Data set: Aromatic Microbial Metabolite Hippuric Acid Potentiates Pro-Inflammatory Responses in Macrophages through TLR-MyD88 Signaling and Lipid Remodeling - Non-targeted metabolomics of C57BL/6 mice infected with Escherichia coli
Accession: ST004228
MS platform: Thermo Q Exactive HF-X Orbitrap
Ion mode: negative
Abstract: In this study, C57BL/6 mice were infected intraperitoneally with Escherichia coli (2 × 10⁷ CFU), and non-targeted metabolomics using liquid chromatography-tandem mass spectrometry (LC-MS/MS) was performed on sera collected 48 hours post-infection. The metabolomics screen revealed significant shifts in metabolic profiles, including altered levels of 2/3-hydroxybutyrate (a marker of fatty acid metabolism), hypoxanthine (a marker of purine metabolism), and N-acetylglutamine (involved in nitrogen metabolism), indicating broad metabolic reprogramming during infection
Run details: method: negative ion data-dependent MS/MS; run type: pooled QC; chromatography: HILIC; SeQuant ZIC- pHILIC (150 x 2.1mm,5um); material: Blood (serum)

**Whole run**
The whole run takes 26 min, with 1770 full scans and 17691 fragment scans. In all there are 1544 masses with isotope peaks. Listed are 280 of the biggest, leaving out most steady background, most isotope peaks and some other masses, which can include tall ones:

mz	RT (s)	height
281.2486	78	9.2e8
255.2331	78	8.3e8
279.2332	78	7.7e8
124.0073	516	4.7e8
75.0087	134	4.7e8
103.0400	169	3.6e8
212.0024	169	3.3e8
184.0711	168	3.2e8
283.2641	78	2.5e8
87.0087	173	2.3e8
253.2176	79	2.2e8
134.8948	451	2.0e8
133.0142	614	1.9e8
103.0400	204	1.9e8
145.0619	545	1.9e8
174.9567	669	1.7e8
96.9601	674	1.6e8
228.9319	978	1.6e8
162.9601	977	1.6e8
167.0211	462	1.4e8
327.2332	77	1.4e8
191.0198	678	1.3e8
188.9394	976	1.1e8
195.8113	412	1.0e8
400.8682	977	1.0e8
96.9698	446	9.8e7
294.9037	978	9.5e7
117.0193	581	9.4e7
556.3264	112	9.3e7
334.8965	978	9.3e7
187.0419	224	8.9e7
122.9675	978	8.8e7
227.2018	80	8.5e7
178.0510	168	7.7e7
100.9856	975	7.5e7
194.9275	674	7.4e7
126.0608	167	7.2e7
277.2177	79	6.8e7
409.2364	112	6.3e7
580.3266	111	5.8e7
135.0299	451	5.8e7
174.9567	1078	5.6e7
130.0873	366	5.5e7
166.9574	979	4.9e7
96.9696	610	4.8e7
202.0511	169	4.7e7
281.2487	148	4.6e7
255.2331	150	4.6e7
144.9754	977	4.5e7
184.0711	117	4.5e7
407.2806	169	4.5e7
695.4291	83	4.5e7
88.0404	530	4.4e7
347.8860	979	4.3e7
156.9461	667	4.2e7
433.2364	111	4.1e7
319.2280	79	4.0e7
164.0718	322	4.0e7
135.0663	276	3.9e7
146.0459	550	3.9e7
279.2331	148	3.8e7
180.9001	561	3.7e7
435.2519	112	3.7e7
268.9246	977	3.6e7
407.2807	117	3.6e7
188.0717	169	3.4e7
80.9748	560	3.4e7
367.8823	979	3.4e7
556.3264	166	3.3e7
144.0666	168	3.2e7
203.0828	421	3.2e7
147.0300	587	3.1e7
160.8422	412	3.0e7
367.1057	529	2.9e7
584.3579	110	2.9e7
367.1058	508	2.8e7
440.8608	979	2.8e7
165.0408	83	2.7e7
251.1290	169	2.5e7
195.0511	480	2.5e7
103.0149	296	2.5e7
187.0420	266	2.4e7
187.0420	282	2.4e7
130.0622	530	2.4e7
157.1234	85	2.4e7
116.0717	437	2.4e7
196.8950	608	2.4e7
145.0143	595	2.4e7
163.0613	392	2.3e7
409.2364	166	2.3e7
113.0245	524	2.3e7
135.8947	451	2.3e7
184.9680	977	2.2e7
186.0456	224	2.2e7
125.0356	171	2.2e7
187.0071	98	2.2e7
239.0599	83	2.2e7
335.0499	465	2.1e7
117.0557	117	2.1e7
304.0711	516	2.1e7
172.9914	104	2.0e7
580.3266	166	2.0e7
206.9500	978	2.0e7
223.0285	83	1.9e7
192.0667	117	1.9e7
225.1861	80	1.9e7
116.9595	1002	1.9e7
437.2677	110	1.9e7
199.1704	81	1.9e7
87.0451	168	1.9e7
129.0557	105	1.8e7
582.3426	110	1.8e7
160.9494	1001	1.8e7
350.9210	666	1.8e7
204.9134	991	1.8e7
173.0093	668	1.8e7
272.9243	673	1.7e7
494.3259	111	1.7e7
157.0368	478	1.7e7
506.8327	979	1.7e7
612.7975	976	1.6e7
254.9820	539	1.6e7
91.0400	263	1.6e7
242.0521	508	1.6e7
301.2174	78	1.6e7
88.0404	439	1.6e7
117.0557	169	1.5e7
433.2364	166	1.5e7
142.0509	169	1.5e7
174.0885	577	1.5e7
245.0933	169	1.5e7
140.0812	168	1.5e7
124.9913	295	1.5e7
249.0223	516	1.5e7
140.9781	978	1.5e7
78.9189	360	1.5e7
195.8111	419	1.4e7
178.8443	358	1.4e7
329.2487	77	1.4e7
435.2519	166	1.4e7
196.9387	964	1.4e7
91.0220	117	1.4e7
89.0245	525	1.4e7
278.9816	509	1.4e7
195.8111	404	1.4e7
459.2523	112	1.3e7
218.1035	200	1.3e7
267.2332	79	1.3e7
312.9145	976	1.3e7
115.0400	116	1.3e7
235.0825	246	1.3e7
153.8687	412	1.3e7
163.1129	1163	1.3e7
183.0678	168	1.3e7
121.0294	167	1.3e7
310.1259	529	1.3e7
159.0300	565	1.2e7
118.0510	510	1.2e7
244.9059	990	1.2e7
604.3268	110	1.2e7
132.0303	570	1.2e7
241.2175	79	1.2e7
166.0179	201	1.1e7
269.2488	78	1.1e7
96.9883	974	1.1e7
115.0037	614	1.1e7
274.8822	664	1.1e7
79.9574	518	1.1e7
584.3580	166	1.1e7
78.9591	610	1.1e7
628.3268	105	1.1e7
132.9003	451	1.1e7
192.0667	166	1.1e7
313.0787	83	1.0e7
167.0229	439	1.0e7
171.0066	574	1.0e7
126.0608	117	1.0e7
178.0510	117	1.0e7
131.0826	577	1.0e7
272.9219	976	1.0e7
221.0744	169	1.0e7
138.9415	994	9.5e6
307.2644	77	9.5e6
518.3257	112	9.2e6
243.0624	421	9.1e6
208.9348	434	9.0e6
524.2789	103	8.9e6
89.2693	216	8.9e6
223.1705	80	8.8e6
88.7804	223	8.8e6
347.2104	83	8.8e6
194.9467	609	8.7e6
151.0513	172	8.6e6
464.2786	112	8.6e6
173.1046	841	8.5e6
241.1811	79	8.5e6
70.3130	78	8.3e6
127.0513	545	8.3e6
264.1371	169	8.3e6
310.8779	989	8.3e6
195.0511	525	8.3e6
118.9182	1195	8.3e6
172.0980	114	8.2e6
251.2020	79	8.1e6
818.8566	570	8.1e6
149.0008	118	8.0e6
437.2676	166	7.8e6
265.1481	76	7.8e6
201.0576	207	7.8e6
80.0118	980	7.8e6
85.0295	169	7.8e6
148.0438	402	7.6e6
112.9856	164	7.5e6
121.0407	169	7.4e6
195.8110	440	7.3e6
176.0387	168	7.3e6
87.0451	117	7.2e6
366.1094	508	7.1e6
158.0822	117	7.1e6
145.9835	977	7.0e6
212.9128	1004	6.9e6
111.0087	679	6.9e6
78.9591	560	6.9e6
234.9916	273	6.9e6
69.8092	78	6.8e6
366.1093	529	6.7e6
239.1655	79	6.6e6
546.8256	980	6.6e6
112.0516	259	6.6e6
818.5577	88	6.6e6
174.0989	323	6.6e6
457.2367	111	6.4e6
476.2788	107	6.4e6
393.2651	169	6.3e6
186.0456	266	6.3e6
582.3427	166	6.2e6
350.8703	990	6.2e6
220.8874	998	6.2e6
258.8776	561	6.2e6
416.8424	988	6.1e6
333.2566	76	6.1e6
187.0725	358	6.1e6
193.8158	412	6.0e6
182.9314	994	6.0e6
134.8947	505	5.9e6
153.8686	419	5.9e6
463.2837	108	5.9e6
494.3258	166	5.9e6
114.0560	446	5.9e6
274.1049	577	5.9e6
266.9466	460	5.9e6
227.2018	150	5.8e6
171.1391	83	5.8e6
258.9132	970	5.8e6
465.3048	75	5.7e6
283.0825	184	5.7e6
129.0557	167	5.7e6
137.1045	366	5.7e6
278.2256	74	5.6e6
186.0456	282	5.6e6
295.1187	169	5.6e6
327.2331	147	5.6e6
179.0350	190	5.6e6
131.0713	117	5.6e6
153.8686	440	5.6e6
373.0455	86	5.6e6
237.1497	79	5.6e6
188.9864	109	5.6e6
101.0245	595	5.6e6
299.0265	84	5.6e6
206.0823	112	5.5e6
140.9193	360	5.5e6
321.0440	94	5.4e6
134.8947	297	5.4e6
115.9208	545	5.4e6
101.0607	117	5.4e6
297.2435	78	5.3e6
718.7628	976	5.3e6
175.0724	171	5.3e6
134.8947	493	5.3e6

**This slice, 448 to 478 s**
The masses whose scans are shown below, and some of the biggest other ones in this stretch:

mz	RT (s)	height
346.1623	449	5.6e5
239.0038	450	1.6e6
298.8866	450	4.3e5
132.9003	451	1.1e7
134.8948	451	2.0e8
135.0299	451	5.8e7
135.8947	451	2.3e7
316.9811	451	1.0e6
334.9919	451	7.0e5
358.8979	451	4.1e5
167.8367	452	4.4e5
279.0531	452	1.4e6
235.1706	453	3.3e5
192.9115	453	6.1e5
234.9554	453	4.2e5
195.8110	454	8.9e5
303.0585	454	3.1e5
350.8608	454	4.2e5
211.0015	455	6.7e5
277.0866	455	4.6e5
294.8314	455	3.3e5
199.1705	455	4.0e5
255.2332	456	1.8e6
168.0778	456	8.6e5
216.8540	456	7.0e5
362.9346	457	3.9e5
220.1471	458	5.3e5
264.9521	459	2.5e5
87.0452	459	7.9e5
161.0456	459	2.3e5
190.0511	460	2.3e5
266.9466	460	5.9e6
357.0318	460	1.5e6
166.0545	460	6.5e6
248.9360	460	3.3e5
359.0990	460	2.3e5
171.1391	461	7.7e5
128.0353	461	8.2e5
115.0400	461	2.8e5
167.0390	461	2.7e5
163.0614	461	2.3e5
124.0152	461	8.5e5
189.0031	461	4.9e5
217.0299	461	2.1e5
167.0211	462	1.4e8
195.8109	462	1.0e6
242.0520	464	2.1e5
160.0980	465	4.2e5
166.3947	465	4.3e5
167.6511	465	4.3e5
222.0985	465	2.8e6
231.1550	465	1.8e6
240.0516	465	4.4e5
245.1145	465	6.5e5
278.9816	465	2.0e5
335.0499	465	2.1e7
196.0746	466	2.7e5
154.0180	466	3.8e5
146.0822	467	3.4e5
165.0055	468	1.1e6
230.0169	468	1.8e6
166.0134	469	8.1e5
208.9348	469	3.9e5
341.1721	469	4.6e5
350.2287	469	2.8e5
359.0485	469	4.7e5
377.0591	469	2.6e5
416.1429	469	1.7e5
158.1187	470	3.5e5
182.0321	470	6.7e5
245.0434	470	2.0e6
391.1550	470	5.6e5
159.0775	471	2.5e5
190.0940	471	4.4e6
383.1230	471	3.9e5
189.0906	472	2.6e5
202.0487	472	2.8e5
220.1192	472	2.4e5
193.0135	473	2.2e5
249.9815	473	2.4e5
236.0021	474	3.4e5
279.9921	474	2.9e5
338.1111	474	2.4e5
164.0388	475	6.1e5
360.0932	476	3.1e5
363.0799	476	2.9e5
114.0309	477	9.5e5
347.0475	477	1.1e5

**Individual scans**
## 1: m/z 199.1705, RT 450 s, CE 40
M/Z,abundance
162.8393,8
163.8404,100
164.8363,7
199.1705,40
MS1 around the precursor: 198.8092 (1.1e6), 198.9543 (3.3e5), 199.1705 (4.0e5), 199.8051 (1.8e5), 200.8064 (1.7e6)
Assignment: Best ion formula, uncertain: C12H23O2-. Some main peaks are unassigned, so the spectrum may be mixed. The spectrum may be mixed.

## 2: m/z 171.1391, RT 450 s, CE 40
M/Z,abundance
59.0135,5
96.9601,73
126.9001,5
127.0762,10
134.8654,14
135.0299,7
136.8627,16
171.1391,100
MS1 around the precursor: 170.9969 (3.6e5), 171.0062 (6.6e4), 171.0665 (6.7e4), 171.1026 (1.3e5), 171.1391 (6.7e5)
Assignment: C10H19O2-; most likely C10H20O2 as [M-H]-. No structure assigned.

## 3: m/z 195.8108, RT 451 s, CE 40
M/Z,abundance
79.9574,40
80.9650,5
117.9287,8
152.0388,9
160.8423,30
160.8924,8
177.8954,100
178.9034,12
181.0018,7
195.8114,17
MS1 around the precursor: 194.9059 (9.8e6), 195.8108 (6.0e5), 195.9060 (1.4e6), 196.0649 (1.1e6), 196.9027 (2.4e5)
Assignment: Reads as inorganic or metal-containing ion. The spectrum may be mixed.

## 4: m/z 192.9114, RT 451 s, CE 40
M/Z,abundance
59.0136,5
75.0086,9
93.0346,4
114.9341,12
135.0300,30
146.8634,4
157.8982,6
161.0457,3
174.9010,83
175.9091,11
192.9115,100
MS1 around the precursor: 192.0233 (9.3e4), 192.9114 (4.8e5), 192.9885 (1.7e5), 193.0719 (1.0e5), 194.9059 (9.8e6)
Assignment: Reads as inorganic or metal-containing ion.

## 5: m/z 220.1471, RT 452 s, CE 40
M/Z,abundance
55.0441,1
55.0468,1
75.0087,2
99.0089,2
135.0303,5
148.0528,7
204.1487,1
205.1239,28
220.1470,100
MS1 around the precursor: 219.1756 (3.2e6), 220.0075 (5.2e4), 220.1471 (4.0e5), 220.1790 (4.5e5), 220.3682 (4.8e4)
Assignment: No formula scored well. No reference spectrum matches. The spectrum may be mixed.

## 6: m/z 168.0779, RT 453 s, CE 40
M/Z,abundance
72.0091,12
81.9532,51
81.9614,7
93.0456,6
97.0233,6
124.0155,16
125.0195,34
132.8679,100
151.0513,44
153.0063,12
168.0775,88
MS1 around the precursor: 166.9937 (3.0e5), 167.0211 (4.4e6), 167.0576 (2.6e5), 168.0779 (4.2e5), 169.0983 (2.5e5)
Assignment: C7H10N3O2-; most likely C7H11N3O2 as [M-H]-. No structure assigned. The spectrum may be mixed.

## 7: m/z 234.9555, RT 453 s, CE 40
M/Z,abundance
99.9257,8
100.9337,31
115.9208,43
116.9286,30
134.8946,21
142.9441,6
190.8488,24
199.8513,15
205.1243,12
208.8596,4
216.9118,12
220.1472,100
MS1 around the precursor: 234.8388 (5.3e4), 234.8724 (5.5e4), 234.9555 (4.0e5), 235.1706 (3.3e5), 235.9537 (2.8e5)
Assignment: Reads as inorganic or metal-containing ion. The spectrum may be mixed.

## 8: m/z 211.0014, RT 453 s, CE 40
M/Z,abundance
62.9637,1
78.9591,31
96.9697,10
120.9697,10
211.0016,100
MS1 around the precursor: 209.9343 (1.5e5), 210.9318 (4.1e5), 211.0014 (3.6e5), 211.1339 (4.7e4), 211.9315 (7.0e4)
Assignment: C5H8O7P-; most likely C5H9O7P as [M-H]-. No structure assigned.
Fragment ions: m/z 211.0016 precursor; m/z 120.9697 C2H2O4P- loss of C3H6O3; m/z 96.9697 H2O4P- loss of C5H6O3; m/z 78.9591 O3P- loss of C5H8O4
Candidates for C5H9O7P [M-H]-, with the chance of each: 23% O=P1(O)OC2OCC(O)C(O)C2O1; 16% O=P1(O)OC2OC(CO)C(O)C2O1; 61% something else

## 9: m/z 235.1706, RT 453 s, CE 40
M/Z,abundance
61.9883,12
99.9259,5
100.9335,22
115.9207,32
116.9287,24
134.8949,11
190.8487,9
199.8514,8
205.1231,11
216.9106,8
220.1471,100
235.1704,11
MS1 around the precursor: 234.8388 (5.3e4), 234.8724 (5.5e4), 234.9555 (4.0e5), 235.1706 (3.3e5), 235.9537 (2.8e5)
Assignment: Best ion formula, uncertain: C15H23O2-. The call may need more than this one scan. The spectrum may be mixed.
Fragment ions: m/z 235.1704 precursor; m/z 220.1471 C14H20O2-•; m/z 205.1231 C13H17O2- loss of C2H6

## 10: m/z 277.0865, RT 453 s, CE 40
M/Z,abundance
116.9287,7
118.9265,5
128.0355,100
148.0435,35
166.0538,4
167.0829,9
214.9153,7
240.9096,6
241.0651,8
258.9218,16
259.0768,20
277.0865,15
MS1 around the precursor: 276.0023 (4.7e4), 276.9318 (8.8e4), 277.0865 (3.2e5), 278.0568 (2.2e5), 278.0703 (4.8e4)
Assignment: Composition C10H17N2O5S-; not identified further. Likely class: Carboxylic acids and derivatives.
Fragment ions: m/z 277.0865 precursor; m/z 259.0768 C10H15N2O4S- loss of H2O; m/z 241.0651 C10H13N2O3S- loss of 2 H2O; m/z 167.0829 C8H11N2O2- loss of C2H6O3S; m/z 166.0538 C5H12NO3S- loss of C5H5NO2; m/z 148.0435 C5H10NO2S- loss of C5H7NO3; m/z 128.0355 C5H6NO3- loss of C5H11NO2S

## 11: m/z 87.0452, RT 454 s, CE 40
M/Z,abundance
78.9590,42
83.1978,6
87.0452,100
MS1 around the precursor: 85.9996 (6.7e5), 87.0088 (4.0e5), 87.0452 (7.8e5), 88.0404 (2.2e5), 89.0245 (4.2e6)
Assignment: Best ion formula, uncertain: C4H7O2-. Another ion of the same compound would help confirm this.

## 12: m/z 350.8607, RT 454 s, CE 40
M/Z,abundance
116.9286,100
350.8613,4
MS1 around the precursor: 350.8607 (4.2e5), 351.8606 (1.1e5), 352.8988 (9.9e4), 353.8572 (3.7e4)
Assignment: Reads as inorganic or metal-containing ion.

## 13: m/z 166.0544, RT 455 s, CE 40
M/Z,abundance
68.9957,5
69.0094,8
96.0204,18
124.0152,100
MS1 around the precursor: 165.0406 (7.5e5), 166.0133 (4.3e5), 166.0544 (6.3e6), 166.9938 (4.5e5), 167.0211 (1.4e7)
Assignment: Best ion formula, uncertain: C5H12NO3S-. A better scan would help confirm this. Some main peaks are unassigned, so the spectrum may be mixed.

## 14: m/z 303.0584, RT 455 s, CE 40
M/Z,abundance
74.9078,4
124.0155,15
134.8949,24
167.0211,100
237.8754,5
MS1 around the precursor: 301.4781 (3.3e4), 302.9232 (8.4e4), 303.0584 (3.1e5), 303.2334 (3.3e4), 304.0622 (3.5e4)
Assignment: Formula candidates: C9H11N4O8-, score 0.89. Top candidate: [M-H]- of C9H12N4O8. If C9H11N4O8-: fragments: 167.0211 C5H3N4O3-, 124.0155 C4H2N3O2-. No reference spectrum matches.

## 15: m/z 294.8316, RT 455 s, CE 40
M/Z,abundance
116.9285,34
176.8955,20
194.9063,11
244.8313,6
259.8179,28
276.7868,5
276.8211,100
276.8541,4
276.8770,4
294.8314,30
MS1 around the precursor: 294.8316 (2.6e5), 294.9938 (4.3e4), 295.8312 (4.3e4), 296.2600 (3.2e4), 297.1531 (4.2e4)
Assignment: Reads as inorganic or metal-containing ion.

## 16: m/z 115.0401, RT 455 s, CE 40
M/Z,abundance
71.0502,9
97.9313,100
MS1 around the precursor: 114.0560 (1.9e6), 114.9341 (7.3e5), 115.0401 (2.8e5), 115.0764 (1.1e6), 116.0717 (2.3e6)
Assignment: C5H7O3-; most likely C5H8O3 as [M-H]-. No structure assigned. The spectrum may be mixed.

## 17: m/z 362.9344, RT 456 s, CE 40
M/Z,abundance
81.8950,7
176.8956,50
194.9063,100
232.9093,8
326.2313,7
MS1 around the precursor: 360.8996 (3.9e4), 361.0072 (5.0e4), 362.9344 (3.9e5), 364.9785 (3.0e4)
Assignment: Reads as inorganic or metal-containing ion.

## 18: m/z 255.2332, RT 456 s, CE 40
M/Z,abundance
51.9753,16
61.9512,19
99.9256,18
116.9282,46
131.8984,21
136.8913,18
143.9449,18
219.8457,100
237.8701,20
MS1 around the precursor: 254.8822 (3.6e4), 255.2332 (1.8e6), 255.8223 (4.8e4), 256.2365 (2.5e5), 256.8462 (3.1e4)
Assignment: Best ion formula, uncertain: C16H31O2-. Some main peaks are unassigned, so the spectrum may be mixed.

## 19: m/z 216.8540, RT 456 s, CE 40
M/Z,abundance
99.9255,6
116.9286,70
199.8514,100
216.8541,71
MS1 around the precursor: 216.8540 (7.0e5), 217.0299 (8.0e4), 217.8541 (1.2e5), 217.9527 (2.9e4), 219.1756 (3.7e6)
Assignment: Reads as inorganic or metal-containing ion.

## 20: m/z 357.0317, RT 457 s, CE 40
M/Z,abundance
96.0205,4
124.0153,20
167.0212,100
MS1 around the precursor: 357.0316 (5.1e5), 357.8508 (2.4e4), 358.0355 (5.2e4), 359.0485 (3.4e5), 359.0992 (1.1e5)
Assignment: Composition C10H6N8NaO6-; not identified further. Another ion of the same compound would help confirm this.
Fragment ions: m/z 167.0212 C5H3N4O3- loss of C5H3N4NaO3; m/z 124.0153 C4H2N3O2-; m/z 96.0205 C3H2N3O-

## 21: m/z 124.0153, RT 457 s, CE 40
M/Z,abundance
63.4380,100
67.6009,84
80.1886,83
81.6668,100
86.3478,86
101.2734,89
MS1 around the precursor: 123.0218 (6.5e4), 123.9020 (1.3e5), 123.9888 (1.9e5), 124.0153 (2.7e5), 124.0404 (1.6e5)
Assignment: Elutes with scan 20, which has this ion among its fragments, so it may be a piece formed before the scan. Without that clue: Composition C4H2N3O2-; not identified further. May be an in-source fragment. The spectrum may be mixed.

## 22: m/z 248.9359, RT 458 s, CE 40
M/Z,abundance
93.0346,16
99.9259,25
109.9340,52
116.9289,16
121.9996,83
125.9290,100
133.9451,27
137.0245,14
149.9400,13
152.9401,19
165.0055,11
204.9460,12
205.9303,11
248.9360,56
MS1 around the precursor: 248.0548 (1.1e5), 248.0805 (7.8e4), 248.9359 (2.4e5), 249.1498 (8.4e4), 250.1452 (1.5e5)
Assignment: Reads as inorganic or metal-containing ion. The spectrum may be mixed.

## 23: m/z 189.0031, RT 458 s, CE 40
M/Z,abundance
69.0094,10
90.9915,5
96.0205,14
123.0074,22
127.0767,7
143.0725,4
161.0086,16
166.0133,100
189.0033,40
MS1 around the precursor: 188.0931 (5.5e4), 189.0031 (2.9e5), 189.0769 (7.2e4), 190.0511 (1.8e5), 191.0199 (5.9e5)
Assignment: Composition C5H2N4NaO3-; not identified further. Likely class: Imidazopyrimidines. Another ion of the same compound would help confirm this.
Fragment ions: m/z 189.0033 precursor; m/z 161.0086 C4H2N4NaO2- loss of CO; m/z 123.0074 C4HN3O2-•; m/z 96.0205 C3H2N3O- loss of C2NNaO2; m/z 90.9915 C2N2NaO- loss of C3H2N2O2; m/z 69.0094 C2HN2O- loss of C3HN2NaO2

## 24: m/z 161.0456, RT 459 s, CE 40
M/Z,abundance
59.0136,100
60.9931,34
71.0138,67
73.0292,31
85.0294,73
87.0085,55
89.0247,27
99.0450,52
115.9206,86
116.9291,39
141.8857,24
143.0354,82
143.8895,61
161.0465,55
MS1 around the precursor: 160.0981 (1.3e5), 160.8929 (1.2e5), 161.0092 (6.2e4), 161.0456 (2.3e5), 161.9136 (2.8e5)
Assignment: Composition C6H9O5-; not identified further.
Fragment ions: m/z 161.0465 precursor; m/z 143.0354 C6H7O4- loss of H2O; m/z 99.0450 C5H7O2- loss of CH2O3; m/z 89.0247 C3H5O3- loss of C3H4O2; m/z 87.0085 C3H3O3- loss of C3H6O2; m/z 85.0294 C4H5O2- loss of C2H4O3; m/z 73.0292 C3H5O2- loss of C3H4O3; m/z 71.0138 C3H3O2- loss of C3H6O3; m/z 60.9931 CHO3- loss of C5H8O2; m/z 59.0136 C2H3O2- loss of C4H6O3

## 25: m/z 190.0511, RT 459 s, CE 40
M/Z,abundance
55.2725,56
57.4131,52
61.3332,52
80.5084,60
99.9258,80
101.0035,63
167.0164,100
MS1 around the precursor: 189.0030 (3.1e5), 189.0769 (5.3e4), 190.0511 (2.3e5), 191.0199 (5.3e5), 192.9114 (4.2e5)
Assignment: Best ion formula, uncertain: C10H8NO3-. Some main peaks are unassigned, so the spectrum may be mixed.

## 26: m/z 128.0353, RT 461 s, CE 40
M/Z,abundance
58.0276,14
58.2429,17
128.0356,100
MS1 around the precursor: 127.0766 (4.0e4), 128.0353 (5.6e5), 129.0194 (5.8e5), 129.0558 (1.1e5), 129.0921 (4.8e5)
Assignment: Best ion formula, uncertain: C5H6NO3-. May be an in-source fragment.

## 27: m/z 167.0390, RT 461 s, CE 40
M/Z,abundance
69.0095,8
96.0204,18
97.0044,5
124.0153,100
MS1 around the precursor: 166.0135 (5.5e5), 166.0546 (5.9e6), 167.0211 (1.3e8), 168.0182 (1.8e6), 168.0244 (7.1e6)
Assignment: No formula scored well. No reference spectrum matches. The spectrum may be mixed.

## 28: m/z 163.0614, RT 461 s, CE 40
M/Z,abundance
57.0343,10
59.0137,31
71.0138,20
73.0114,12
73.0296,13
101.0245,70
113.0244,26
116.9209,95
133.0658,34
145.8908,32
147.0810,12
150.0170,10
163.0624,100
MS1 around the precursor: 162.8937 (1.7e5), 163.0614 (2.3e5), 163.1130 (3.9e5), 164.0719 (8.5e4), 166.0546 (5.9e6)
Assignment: Composition C6H11O5-; not identified further. Another ion of the same compound would help confirm this. The spectrum may be mixed.

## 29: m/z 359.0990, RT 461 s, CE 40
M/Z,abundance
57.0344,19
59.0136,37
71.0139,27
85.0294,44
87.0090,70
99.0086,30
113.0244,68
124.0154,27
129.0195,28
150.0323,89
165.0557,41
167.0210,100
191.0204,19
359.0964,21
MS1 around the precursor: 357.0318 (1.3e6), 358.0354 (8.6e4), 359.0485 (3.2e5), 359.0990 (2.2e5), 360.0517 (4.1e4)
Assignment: Best ion formula, uncertain: C15H19O10-. The spectrum may be mixed.
Fragment ions: m/z 359.0964 precursor; m/z 191.0204 C6H7O7- loss of C9H12O3; m/z 165.0557 C9H9O3- loss of C6H10O7; m/z 150.0323 C8H6O3-•; m/z 129.0195 C5H5O4-; m/z 113.0244 C5H5O3-; m/z 99.0086 C4H3O3-; m/z 87.0090 C3H3O3-; m/z 85.0294 C4H5O2-; m/z 71.0139 C3H3O2-; m/z 59.0136 C2H3O2-; m/z 57.0344 C3H5O-

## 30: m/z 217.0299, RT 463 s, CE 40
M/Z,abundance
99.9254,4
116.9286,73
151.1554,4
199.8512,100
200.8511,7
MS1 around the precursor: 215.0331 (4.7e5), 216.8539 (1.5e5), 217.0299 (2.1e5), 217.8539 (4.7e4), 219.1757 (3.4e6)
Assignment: Reads as inorganic or metal-containing ion.

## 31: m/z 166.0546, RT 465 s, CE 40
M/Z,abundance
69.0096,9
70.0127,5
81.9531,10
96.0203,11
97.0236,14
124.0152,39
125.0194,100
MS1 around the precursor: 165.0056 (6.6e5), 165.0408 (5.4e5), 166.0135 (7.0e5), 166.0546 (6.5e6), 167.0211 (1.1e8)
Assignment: Best ion formula, uncertain: C5H12NO3S-. A better scan would help confirm this. Some main peaks are unassigned, so the spectrum may be mixed.

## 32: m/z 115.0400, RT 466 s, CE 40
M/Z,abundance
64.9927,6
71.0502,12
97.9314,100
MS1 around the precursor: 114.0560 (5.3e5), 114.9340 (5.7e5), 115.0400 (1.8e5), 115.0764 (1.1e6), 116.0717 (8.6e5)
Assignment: Best ion formula, uncertain: C5H7O3-. The spectrum may be mixed.

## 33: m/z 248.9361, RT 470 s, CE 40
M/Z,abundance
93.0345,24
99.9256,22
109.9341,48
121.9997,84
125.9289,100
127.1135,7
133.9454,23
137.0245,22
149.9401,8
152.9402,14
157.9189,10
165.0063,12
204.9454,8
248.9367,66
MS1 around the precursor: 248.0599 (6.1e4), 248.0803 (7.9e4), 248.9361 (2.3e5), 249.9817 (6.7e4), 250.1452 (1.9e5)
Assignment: Reads as inorganic or metal-containing ion.

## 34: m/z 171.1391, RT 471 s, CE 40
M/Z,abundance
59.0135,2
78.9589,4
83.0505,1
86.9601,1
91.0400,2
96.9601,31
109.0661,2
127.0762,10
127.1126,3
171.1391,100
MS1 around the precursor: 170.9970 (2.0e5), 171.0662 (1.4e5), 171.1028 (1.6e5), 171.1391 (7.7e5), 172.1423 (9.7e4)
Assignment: C10H19O2-; most likely C10H20O2 as [M-H]-. No structure assigned.

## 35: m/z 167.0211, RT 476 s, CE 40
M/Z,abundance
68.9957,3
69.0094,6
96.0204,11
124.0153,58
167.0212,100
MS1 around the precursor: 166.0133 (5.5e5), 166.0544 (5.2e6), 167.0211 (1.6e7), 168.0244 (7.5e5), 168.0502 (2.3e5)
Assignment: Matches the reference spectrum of Uric acid. Formula C5H4N4O3, ion [M-H]-, structure O=c1[nH]c(=O)c2[nH]c(=O)[nH]c2[nH]1. (Organoheterocyclic compounds / Imidazopyrimidines).
Fragment ions: m/z 167.0212 precursor; m/z 124.0153 C4H2N3O2- loss of HNCO; m/z 96.0204 C3H2N3O- loss of C2HNO2; m/z 69.0094 C2HN2O- loss of C3H2N2O2

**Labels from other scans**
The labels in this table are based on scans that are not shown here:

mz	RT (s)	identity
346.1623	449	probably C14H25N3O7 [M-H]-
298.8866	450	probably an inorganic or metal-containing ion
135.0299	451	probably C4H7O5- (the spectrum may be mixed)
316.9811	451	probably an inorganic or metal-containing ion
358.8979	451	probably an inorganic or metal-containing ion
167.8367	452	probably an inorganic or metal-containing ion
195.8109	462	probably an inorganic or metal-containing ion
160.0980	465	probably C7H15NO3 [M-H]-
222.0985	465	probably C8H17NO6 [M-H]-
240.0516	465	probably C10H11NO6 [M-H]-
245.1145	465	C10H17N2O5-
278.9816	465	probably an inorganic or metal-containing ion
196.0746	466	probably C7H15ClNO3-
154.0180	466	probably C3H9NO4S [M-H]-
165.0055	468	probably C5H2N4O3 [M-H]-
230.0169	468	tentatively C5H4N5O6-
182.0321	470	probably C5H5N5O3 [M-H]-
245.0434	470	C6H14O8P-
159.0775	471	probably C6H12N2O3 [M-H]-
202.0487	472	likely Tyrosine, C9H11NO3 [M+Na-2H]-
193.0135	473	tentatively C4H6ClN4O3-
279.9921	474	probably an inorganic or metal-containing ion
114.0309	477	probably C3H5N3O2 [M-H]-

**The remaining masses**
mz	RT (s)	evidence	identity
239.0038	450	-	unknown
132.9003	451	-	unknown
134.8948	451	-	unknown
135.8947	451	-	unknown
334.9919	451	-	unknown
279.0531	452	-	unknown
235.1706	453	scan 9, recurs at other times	tentatively C15H23O2- (the spectrum may be mixed) (perhaps background, or a peak's tail)
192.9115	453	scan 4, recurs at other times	probably an inorganic or metal-containing ion (perhaps background, or a peak's tail)
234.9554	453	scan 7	probably an inorganic or metal-containing ion
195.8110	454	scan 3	probably an inorganic or metal-containing ion
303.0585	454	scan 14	unknown
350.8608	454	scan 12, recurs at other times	probably an inorganic or metal-containing ion (perhaps background, or a peak's tail)
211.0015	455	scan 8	probably C5H9O7P [M-H]-
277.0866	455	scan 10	C10H17N2O5S-
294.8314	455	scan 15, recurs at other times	probably an inorganic or metal-containing ion (perhaps background, or a peak's tail)
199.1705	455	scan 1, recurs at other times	tentatively C12H23O2- (the spectrum may be mixed) (perhaps background, or a peak's tail)
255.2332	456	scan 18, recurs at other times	tentatively C16H31O2- (the spectrum may be mixed) (perhaps background, or a peak's tail)
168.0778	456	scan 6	probably C7H11N3O2 [M-H]- (the spectrum may be mixed)
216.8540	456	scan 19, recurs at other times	probably an inorganic or metal-containing ion (perhaps background, or a peak's tail)
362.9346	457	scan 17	probably an inorganic or metal-containing ion
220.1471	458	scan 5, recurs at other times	unknown (perhaps background, or a peak's tail)
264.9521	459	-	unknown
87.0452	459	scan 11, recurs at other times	tentatively C4H7O2- (perhaps background, or a peak's tail)
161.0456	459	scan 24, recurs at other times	C6H9O5- (perhaps background, or a peak's tail)
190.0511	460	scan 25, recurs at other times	tentatively C10H8NO3- (the spectrum may be mixed) (perhaps background, or a peak's tail)
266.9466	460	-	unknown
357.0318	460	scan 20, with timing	probably [2M+Na-2H]- of the molecule that gives 167.0211 (putatively Uric acid)
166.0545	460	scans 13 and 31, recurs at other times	tentatively C5H12NO3S- (the spectrum may be mixed) (perhaps background, or a peak's tail)
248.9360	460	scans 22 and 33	probably an inorganic or metal-containing ion
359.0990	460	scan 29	tentatively C15H19O10- (the spectrum may be mixed)
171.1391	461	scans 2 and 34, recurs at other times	probably C10H20O2 [M-H]- (perhaps background, or a peak's tail)
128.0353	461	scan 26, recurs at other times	tentatively C5H6NO3- (perhaps background, or a peak's tail)
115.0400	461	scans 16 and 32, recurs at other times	probably C5H8O3 [M-H]- (the spectrum may be mixed) (perhaps background, or a peak's tail)
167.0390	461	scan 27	unknown
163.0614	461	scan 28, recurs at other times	probably C6H11O5- (the spectrum may be mixed) (perhaps background, or a peak's tail)
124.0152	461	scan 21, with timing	C4H2N3O2-, probably an in-source fragment of the molecule that gives 167.0211 (putatively Uric acid)
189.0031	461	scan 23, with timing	probably [M+Na-2H]- of the molecule that gives 167.0211 (putatively Uric acid)
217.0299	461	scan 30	probably an inorganic or metal-containing ion
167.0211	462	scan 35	putatively Uric acid, C5H4N4O3 [M-H]-
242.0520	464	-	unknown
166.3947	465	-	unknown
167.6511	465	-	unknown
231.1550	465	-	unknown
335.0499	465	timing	probably [2M-H]- of the molecule that gives 167.0211 (putatively Uric acid)
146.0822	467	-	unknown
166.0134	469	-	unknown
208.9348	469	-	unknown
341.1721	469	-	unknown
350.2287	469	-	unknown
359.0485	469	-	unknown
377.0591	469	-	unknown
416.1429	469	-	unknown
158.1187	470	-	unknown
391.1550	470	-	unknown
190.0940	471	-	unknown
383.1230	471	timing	probably [2M+Na-2H]- of the molecule that gives 202.0487 (likely Tyrosine)
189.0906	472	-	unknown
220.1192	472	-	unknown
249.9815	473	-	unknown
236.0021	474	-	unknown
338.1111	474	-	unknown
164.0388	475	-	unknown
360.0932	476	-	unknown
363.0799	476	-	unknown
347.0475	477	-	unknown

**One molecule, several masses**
- At 462 s, 5 masses probably come from one molecule, putatively Uric acid (C5H4N4O3): 167.0211 [M-H]-, 189.0031 [M+Na-2H]-, 335.0499 [2M-H]-, 357.0318 [2M+Na-2H]- and 124.0152 fragment.
- At 472 s, 2 masses probably come from one molecule, likely Tyrosine (C9H11NO3): 202.0487 [M+Na-2H]- and 383.1230 [2M+Na-2H]-.